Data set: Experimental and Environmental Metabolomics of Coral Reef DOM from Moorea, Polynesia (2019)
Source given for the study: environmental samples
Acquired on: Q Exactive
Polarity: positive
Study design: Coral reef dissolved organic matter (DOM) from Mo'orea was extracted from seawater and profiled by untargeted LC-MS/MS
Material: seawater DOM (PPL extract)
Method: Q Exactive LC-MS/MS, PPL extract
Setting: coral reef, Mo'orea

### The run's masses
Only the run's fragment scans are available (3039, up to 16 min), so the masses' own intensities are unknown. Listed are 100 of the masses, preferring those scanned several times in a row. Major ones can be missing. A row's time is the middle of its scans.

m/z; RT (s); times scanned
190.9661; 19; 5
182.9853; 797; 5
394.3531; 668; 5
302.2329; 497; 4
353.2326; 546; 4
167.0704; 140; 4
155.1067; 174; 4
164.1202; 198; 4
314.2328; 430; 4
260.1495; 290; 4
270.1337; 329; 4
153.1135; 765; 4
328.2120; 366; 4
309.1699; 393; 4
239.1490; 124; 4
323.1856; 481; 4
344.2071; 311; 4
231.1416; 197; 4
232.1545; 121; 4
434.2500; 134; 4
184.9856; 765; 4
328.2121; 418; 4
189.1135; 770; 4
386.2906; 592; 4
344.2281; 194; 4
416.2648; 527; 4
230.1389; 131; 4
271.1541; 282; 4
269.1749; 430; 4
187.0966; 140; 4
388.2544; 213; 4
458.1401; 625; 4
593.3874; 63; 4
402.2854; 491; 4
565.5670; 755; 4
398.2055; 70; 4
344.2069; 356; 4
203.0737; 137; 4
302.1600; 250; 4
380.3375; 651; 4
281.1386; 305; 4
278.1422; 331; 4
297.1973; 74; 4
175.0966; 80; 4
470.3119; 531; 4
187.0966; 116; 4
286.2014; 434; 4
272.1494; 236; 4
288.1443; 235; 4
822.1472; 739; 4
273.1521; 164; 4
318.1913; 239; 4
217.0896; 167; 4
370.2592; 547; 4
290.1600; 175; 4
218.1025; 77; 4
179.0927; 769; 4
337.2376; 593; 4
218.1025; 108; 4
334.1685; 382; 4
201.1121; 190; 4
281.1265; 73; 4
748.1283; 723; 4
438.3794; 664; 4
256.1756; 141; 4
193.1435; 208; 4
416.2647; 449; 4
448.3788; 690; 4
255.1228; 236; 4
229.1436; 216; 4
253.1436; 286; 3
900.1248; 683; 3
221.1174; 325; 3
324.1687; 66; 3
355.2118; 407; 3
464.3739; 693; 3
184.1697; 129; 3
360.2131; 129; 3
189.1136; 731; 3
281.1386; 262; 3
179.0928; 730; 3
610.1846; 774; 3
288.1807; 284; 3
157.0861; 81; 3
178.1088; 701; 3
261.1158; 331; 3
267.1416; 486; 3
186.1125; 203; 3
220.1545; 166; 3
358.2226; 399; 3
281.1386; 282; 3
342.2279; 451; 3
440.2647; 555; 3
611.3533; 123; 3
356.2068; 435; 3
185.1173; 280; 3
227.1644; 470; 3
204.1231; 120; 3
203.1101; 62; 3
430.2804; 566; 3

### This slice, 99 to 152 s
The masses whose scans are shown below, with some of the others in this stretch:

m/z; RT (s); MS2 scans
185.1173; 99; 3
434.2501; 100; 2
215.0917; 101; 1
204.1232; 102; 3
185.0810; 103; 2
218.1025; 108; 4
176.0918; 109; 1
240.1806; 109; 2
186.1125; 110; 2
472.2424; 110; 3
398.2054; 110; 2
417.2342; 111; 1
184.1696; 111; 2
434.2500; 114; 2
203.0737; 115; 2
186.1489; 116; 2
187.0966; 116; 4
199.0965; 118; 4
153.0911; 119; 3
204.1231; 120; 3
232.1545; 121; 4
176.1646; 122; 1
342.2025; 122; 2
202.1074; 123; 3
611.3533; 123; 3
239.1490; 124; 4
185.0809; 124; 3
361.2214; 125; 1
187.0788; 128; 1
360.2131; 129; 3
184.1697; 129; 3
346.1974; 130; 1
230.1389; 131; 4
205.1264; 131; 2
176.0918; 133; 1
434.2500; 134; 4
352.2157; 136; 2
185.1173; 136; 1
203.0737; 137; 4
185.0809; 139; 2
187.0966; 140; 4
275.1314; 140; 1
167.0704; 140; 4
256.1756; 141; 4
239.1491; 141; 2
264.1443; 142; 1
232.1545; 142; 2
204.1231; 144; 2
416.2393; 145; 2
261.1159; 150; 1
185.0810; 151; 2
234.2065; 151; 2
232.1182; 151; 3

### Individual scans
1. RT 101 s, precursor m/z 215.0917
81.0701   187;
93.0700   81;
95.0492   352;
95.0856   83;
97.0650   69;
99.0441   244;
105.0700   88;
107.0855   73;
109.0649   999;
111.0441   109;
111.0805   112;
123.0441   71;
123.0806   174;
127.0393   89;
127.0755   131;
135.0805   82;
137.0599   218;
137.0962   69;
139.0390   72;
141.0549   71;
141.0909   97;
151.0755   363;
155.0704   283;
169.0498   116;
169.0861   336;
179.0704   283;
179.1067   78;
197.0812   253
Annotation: Ion formula C10H15O5+; adduct and structure open.
Annotated peaks:
  197.0812 = C10H13O4+ (loss of H2O)
  179.0704 = C10H11O3+ (loss of 2 H2O)
  169.0861 = C9H13O3+ (loss of CH2O2)
  169.0498 = C8H9O4+ (loss of C2H6O)
  155.0704 = C8H11O3+ (loss of C2H4O2)
  151.0755 = C9H11O2+ (loss of CH2O2 + H2O)
  141.0909 = C8H13O2+ (loss of C2H2O3)
  141.0549 = C7H9O3+ (loss of C3H6O2)
  139.0390 = C7H7O3+ (loss of C3H8O2)
  137.0962 = C9H13O+ (loss of CH2O4)
  137.0599 = C8H9O2+ (loss of C2H6O3)
  127.0755 = C7H11O2+ (loss of C3H4O3)
  127.0393 = C6H7O3+ (loss of C4H8O2)
  123.0441 = C7H7O2+ (loss of C3H8O3)
  111.0805 = C7H11O+ (loss of C3H4O4)
  111.0441 = C6H7O2+ (loss of C4H8O3)
  109.0649 = C7H9O+ (loss of C3H6O4)
  107.0855 = C8H11+ (loss of C2H4O5)
  105.0700 = C8H9+ (loss of C2H6O5)
  99.0441 = C5H7O2+ (loss of C5H8O3)
  97.0650 = C6H9O+ (loss of C4H6O4)
  95.0856 = C7H11+ (loss of C3H4O5)
  95.0492 = C6H7O+ (loss of C4H8O4)
  93.0700 = C7H9+ (loss of C3H6O5)
  81.0701 = C6H9+ (loss of C4H6O5)

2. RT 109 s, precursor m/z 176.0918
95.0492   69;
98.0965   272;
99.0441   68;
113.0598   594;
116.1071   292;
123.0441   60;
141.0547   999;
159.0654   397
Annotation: Ion formula C7H14NO4+; adduct and structure open.
Annotated peaks:
  159.0654 = C7H11O4+ (loss of NH3)
  141.0547 = C7H9O3+ (loss of H2O + NH3)
  123.0441 = C7H7O2+ (loss of 2 H2O + NH3)
  113.0598 = C6H9O2+ (loss of CH5NO2)
  99.0441 = C5H7O2+ (loss of C2H7NO2)
  95.0492 = C6H7O+

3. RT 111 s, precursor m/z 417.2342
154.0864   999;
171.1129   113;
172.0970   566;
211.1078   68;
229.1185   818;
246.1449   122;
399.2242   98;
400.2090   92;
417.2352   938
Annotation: C18H33N4O7+; most likely C18H32N4O7 as [M+H]+. No structure assigned.
Annotated peaks:
  417.2352 = C18H33N4O7+ (precursor)
  400.2090 = C18H30N3O7+ (loss of NH3)
  399.2242 = C18H31N4O6+ (loss of H2O)
  246.1449 = C10H20N3O4+ (loss of C8H13NO3)
  229.1185 = C10H17N2O4+ (loss of C8H16N2O3)
  211.1078 = C10H15N2O3+
  172.0970 = C8H14NO3+
  171.1129 = C8H15N2O2+
  154.0864 = C8H12NO2+

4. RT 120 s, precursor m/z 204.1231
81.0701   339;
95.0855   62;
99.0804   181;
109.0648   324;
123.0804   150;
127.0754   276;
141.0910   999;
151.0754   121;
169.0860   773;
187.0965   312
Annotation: Level 3: related to the [M+NH4]+ ion of gamma-Octanolactone, CCCCC1CCC(=O)O1, with +CO2 (+43.9898 Da). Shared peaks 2, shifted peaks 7. Likely C9H14O4, observed as [M+NH4]+. Likely change: a carboxyl group added. The link is tentative.
Annotated peaks:
  187.0965 = C9H15O4+ (loss of NH3)
  169.0860 = C9H13O3+ (loss of H2O + NH3)
  151.0754 = C9H11O2+ (loss of 2 H2O + NH3)
  141.0910 = C8H13O2+ (loss of CH5NO2)
  127.0754 = C7H11O2+ (loss of C2H7NO2)
  81.0701 = C6H9+ (loss of C3H9NO4)

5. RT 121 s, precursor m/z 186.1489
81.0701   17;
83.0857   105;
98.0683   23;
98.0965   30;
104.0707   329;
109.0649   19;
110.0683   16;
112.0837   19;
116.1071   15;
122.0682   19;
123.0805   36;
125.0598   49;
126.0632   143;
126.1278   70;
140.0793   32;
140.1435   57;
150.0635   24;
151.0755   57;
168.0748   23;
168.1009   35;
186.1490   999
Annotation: C10H20NO2+; most likely C10H19NO2 as [M+H]+. No structure assigned.
Annotated peaks:
  186.1490 = C10H20NO2+ (precursor)
  140.1435 = C9H18N+ (loss of CH2O2)
  126.1278 = C8H16N+ (loss of C2H4O2)
  116.1071 = C6H14NO+ (loss of C4H6O)
  109.0649 = C7H9O+
  104.0707 = C4H10NO2+ (loss of C6H10)
  98.0965 = C6H12N+ (loss of C4H8O2)
  83.0857 = C6H11+ (loss of C4H9NO2)
  81.0701 = C6H9+ (loss of C4H11NO2)

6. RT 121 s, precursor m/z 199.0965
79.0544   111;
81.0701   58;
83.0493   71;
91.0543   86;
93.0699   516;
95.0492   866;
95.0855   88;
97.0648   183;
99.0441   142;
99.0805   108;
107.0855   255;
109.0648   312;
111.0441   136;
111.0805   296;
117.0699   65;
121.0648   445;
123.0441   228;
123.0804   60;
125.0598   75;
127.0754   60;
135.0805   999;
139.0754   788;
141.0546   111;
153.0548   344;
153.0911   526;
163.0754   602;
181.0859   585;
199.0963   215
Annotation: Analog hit: 7,8-dihydroxy-3,5,7-trimethyl-8,8a-dihydro-1H-isochromen-6(7H)-one | CC1=CC2=C(C)C(=O)C(C)(O)C(O)C2CO1 | [M+H]+ | delta -26.0157 | -C2H2. (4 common, 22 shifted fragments) So [M+H]+ of C10H14O4. The link is tentative.
Annotated peaks:
  199.0963 = C10H15O4+ (precursor)
  181.0859 = C10H13O3+ (loss of H2O)
  163.0754 = C10H11O2+ (loss of 2 H2O)
  153.0911 = C9H13O2+ (loss of CH2O2)
  139.0754 = C8H11O2+ (loss of C2H4O2)
  123.0441 = C7H7O2+ (loss of C3H8O2)
  121.0648 = C8H9O+ (loss of C2H6O3)
  117.0699 = C9H9+
  111.0805 = C7H11O+ (loss of C3H4O3)
  109.0648 = C7H9O+ (loss of C3H6O3)
  107.0855 = C8H11+ (loss of C2H4O4)
  97.0648 = C6H9O+ (loss of C4H6O3)
  95.0492 = C6H7O+ (loss of C4H8O3)
  93.0699 = C7H9+ (loss of C3H6O4)
  91.0543 = C7H7+ (loss of C3H8O4)
  83.0493 = C5H7O+ (loss of C5H8O3)
  81.0701 = C6H9+ (loss of C4H6O4)
  79.0544 = C6H7+ (loss of C4H8O4)

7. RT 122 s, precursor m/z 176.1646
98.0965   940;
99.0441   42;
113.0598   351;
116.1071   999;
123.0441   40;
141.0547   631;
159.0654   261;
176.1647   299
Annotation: C9H22NO2+; most likely C9H21NO2 as [M+H]+. No structure assigned.
Annotated peaks:
  176.1647 = C9H22NO2+ (precursor)
  116.1071 = C6H14NO+ (loss of C3H8O)
  98.0965 = C6H12N+

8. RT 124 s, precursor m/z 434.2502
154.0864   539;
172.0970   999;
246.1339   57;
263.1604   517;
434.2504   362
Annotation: Tentative formulas, best first: C19H36N3O8+ 0.58. Under C19H36N3O8+: fragments: 263.1604 C11H23N2O5+, 246.1339 C11H20NO5+, 172.0970 C8H14NO3+, 154.0864 C8H12NO2+.

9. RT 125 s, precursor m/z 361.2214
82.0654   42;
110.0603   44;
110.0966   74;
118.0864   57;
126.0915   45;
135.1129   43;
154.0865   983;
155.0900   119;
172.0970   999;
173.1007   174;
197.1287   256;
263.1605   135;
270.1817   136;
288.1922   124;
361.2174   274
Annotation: By mass alone: 172.0970 C8H14NO3+, 154.0865 C8H12NO2+, 118.0864 C5H12NO2+, 110.0966 C7H12N+.

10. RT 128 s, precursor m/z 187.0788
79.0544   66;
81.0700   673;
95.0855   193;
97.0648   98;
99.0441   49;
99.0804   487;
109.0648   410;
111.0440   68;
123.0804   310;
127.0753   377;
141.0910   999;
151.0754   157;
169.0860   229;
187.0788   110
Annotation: Best ion formula, uncertain: C9H15O2S+.
Annotated peaks:
  187.0788 = C9H15O2S+ (precursor)
  151.0754 = C9H11O2+
  141.0910 = C8H13O2+ (loss of CH2S)
  127.0753 = C7H11O2+ (loss of C2H4S)
  111.0440 = C6H7O2+ (loss of C3H8S)
  109.0648 = C7H9O+ (loss of C2H6OS)
  99.0804 = C6H11O+ (loss of C3H4OS)
  99.0441 = C5H7O2+ (loss of C4H8S)
  97.0648 = C6H9O+ (loss of C3H6OS)
  95.0855 = C7H11+ (loss of C2H4O2S)
  81.0700 = C6H9+ (loss of C3H6O2S)
  79.0544 = C6H7+ (loss of C3H8O2S)

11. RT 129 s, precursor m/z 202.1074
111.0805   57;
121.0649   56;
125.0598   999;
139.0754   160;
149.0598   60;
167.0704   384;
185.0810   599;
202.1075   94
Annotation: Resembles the [M+CH3CN+H]+ spectrum of methyl 3,4,5-trihydroxycyclohexene-1-carboxylate (COC(=O)C1=CC(O)C(O)C(O)C1, m/z 230.1023); the precursor differs by -CO. 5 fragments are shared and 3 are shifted. Formula C7H12O4, [M+CH3CN+H]+. The scaffold is a hypothesis.
Annotated peaks:
  202.1075 = C9H16NO4+ (precursor)
  185.0810 = C9H13O4+ (loss of NH3)
  167.0704 = C9H11O3+ (loss of H2O + NH3)
  149.0598 = C9H9O2+ (loss of 2 H2O + NH3)
  139.0754 = C8H11O2+ (loss of CH5NO2)
  125.0598 = C7H9O2+ (loss of C2H7NO2)
  121.0649 = C8H9O+
  111.0805 = C7H11O+ (loss of C2H5NO3)

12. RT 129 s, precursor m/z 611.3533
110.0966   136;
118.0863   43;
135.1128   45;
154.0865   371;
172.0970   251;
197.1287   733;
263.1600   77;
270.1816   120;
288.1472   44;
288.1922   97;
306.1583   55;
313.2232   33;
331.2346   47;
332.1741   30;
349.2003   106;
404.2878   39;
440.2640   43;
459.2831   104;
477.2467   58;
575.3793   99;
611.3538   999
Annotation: By mass alone: 172.0970 C8H14NO3+, 154.0865 C8H12NO2+, 135.1128 C5H15N2O2+, 118.0863 C5H12NO2+, 110.0966 C7H12N+. Tentative formulas, best first: C30H48N6NaO6+ 0.21.

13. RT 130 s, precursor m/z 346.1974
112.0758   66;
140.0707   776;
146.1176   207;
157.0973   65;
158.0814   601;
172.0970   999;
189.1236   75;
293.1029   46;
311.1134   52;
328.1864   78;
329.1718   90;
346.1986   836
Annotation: Ion formula C15H28N3O6+; adduct and structure open.
Annotated peaks:
  346.1986 = C15H28N3O6+ (precursor)
  329.1718 = C15H25N2O6+ (loss of NH3)
  328.1864 = C15H26N3O5+ (loss of H2O)
  189.1236 = C8H17N2O3+ (loss of C7H11NO3)
  172.0970 = C8H14NO3+ (loss of C7H14N2O3)
  158.0814 = C7H12NO3+ (loss of C8H16N2O3)
  157.0973 = C7H13N2O2+ (loss of C8H15NO4)
  146.1176 = C7H16NO2+
  140.0707 = C7H10NO2+
  112.0758 = C6H10NO+

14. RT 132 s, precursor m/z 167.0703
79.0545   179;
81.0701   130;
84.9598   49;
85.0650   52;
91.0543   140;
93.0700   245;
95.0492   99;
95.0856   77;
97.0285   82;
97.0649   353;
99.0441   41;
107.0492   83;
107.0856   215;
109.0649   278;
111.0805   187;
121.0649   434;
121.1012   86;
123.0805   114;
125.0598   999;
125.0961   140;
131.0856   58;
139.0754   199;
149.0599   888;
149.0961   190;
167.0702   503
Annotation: Ion formula C9H11O3+; adduct and structure open.
Annotated peaks:
  167.0702 = C9H11O3+ (precursor)
  149.0599 = C9H9O2+ (loss of H2O)
  139.0754 = C8H11O2+ (loss of CO)
  125.0598 = C7H9O2+ (loss of C2H2O)
  121.0649 = C8H9O+ (loss of CH2O2)
  111.0805 = C7H11O+ (loss of C2O2)
  109.0649 = C7H9O+ (loss of C2H2O2)
  107.0492 = C7H7O+ (loss of C2H4O2)
  99.0441 = C5H7O2+ (loss of C4H4O)
  97.0649 = C6H9O+ (loss of C3H2O2)
  97.0285 = C5H5O2+ (loss of C4H6O)
  95.0856 = C7H11+ (loss of C2O3)
  95.0492 = C6H7O+ (loss of C3H4O2)
  93.0700 = C7H9+ (loss of C2H2O3)
  91.0543 = C7H7+ (loss of C2H4O3)
  85.0650 = C5H9O+ (loss of C4H2O2)
  81.0701 = C6H9+ (loss of C3H2O3)
  79.0545 = C6H7+ (loss of C3H4O3)

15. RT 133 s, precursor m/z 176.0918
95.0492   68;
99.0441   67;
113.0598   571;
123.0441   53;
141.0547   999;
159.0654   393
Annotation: C7H14NO4+; most likely C7H10O4 as [M+NH4]+. No structure assigned.
Annotated peaks:
  159.0654 = C7H11O4+ (loss of NH3)
  141.0547 = C7H9O3+ (loss of H2O + NH3)
  123.0441 = C7H7O2+ (loss of 2 H2O + NH3)
  113.0598 = C6H9O2+ (loss of CH5NO2)
  99.0441 = C5H7O2+ (loss of C2H7NO2)
  95.0492 = C6H7O+

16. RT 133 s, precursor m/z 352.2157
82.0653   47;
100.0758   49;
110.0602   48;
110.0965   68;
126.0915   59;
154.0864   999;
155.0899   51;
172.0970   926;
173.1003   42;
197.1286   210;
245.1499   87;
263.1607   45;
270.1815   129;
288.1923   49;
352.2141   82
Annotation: By mass alone: 126.0915 C7H12NO+, 110.0965 C7H12N+. Tentative formulas, best first: C16H34NO5S+ 0.13.

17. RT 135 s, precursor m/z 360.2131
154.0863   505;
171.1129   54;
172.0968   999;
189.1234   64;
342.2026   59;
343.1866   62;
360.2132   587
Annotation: Best ion formula, uncertain: C16H30N3O6+.
Annotated peaks:
  360.2132 = C16H30N3O6+ (precursor)
  343.1866 = C16H27N2O6+ (loss of NH3)
  342.2026 = C16H28N3O5+ (loss of H2O)
  189.1234 = C8H17N2O3+ (loss of C8H13NO3)
  172.0968 = C8H14NO3+ (loss of C8H16N2O3)
  171.1129 = C8H15N2O2+ (loss of C8H15NO4)
  154.0863 = C8H12NO2+

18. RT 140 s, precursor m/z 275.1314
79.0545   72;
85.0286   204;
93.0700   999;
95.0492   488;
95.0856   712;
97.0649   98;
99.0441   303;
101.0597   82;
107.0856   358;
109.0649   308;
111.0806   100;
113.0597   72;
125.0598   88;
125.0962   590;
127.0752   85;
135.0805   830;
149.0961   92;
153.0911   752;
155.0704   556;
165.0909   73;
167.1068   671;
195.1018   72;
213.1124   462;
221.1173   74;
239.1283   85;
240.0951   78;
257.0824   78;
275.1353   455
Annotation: Formula only (level 4): ion C13H23O4S+; adduct uncertain.
Annotated peaks:
  239.1283 = C13H19O4+
  221.1173 = C13H17O3+
  213.1124 = C11H17O4+ (loss of C2H6S)
  195.1018 = C11H15O3+
  167.1068 = C10H15O2+ (loss of C3H8O2S)
  165.0909 = C10H13O2+
  155.0704 = C8H11O3+ (loss of C5H12OS)
  153.0911 = C9H13O2+ (loss of C4H10O2S)
  127.0752 = C7H11O2+ (loss of C6H12O2S)
  125.0962 = C8H13O+ (loss of C5H10O3S)
  125.0598 = C7H9O2+ (loss of C6H14O2S)
  113.0597 = C6H9O2+ (loss of C7H14O2S)
  111.0806 = C7H11O+ (loss of C6H12O3S)
  109.0649 = C7H9O+ (loss of C6H14O3S)
  107.0856 = C8H11+ (loss of C5H12O4S)
  101.0597 = C5H9O2+ (loss of C8H14O2S)
  99.0441 = C5H7O2+ (loss of C8H16O2S)
  97.0649 = C6H9O+ (loss of C7H14O3S)
  95.0856 = C7H11+ (loss of C6H12O4S)
  95.0492 = C6H7O+ (loss of C7H16O3S)
  93.0700 = C7H9+ (loss of C6H14O4S)
  85.0286 = C4H5O2+ (loss of C9H18O2S)
  79.0545 = C6H7+ (loss of C7H16O4S)

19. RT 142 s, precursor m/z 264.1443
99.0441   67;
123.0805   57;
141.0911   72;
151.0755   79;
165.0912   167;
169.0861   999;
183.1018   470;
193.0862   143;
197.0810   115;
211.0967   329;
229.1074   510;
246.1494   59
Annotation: Ion formula C11H22NO6+; adduct and structure open.
Annotated peaks:
  229.1074 = C11H17O5+ (loss of H2O + NH3)
  211.0967 = C11H15O4+ (loss of 2 H2O + NH3)
  197.0810 = C10H13O4+
  193.0862 = C11H13O3+
  183.1018 = C10H15O3+
  169.0861 = C9H13O3+
  165.0912 = C10H13O2+
  151.0755 = C9H11O2+
  141.0911 = C8H13O2+ (loss of C3H9NO4)
  99.0441 = C5H7O2+ (loss of C6H15NO4)

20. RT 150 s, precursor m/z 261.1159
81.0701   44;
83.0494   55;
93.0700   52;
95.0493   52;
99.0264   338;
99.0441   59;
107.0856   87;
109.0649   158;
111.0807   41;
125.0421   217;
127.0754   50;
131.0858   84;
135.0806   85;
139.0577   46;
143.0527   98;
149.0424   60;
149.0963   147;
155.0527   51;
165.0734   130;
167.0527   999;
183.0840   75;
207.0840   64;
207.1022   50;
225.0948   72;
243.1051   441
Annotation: Best ion formula, uncertain: C12H21O4S+.
Annotated peaks:
  243.1051 = C12H19O3S+ (loss of H2O)
  225.0948 = C12H17O2S+ (loss of 2 H2O)
  207.1022 = C12H15O3+
  207.0840 = C12H15OS+ (loss of 3 H2O)
  183.0840 = C10H15OS+ (loss of C2H6O3)
  167.0527 = C9H11OS+
  165.0734 = C10H13S+
  155.0527 = C8H11OS+ (loss of C4H10O3)
  149.0424 = C9H9S+
  143.0527 = C7H11OS+ (loss of C5H10O3)
  139.0577 = C8H11S+ (loss of C4H10O4)
  131.0858 = C10H11+
  127.0754 = C7H11O2+ (loss of C5H10O2S)
  125.0421 = C7H9S+ (loss of C5H12O4)
  111.0807 = C7H11O+ (loss of C5H10O3S)
  109.0649 = C7H9O+ (loss of C5H12O3S)
  107.0856 = C8H11+ (loss of C4H10O4S)
  99.0441 = C5H7O2+ (loss of C7H14O2S)
  99.0264 = C5H7S+ (loss of C7H14O4)
  95.0493 = C6H7O+ (loss of C6H14O3S)
  93.0700 = C7H9+ (loss of C5H12O4S)
  83.0494 = C5H7O+ (loss of C7H14O3S)
  81.0701 = C6H9+ (loss of C6H12O4S)

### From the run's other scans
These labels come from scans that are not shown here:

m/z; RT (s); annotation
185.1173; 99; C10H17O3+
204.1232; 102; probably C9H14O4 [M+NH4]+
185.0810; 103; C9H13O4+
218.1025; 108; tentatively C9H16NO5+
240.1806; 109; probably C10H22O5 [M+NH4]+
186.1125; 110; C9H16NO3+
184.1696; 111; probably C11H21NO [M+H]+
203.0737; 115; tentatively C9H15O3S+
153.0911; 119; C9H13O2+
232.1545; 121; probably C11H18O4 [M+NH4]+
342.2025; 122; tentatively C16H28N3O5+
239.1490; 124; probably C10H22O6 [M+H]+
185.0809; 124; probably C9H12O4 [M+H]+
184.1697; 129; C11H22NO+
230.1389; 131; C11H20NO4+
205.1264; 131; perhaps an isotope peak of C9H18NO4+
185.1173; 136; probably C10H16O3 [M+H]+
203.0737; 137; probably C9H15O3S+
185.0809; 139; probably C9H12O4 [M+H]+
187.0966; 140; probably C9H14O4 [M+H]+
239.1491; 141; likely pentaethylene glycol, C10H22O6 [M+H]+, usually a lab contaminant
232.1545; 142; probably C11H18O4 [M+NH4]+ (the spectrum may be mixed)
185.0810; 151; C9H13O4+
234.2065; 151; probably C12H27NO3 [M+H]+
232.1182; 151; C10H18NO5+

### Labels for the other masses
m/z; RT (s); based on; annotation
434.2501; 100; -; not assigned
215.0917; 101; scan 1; C10H15O5+
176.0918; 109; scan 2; C7H14NO4+
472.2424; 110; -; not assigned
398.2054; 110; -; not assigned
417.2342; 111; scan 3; probably C18H32N4O7 [M+H]+
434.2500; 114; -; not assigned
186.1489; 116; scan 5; probably C10H19NO2 [M+H]+
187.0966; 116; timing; probably [M+H]+ of the molecule that gives 204.1231 (C9H14O4)
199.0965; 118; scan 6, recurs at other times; probably C10H14O4 [M+H]+ (perhaps background, or a peak's tail)
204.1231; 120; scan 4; probably C9H14O4 [M+NH4]+
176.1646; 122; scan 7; probably C9H21NO2 [M+H]+
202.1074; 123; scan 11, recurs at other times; probably C7H12O4 [M+CH3CN+H]+ (perhaps background, or a peak's tail)
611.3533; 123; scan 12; not assigned
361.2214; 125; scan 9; not assigned
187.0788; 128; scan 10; tentatively C9H15O2S+
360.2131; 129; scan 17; tentatively C16H30N3O6+
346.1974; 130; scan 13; C15H28N3O6+
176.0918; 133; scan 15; probably C7H10O4 [M+NH4]+
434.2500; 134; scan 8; not assigned
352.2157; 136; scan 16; not assigned
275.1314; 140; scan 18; C13H23O4S+
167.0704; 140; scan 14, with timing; probably [M+H-H2O]+ of the molecule that gives 185.0809 (C9H12O4)
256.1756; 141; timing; probably [M+NH4]+ of the molecule that gives 239.1491 (likely pentaethylene glycol), usually a lab contaminant
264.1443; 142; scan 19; C11H22NO6+
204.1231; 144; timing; probably [M+NH4]+ of the molecule that gives 187.0966 (C9H14O4)
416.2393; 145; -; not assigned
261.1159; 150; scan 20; tentatively C12H21O4S+

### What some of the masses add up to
- At 120 s, 2 masses probably come from one molecule, C9H14O4: 204.1231 [M+NH4]+ and 187.0966 [M+H]+.
- At 139 s, 2 masses probably come from one molecule, C9H12O4: 185.0809 [M+H]+ and 167.0704 [M+H-H2O]+.
- At 140 s, 2 masses probably come from one molecule, C9H14O4: 187.0966 [M+H]+ and 204.1231 [M+NH4]+.
- At 141 s, 2 masses probably come from one molecule, likely pentaethylene glycol (C10H22O6), usually a lab contaminant: 239.1491 [M+H]+ and 256.1756 [M+NH4]+.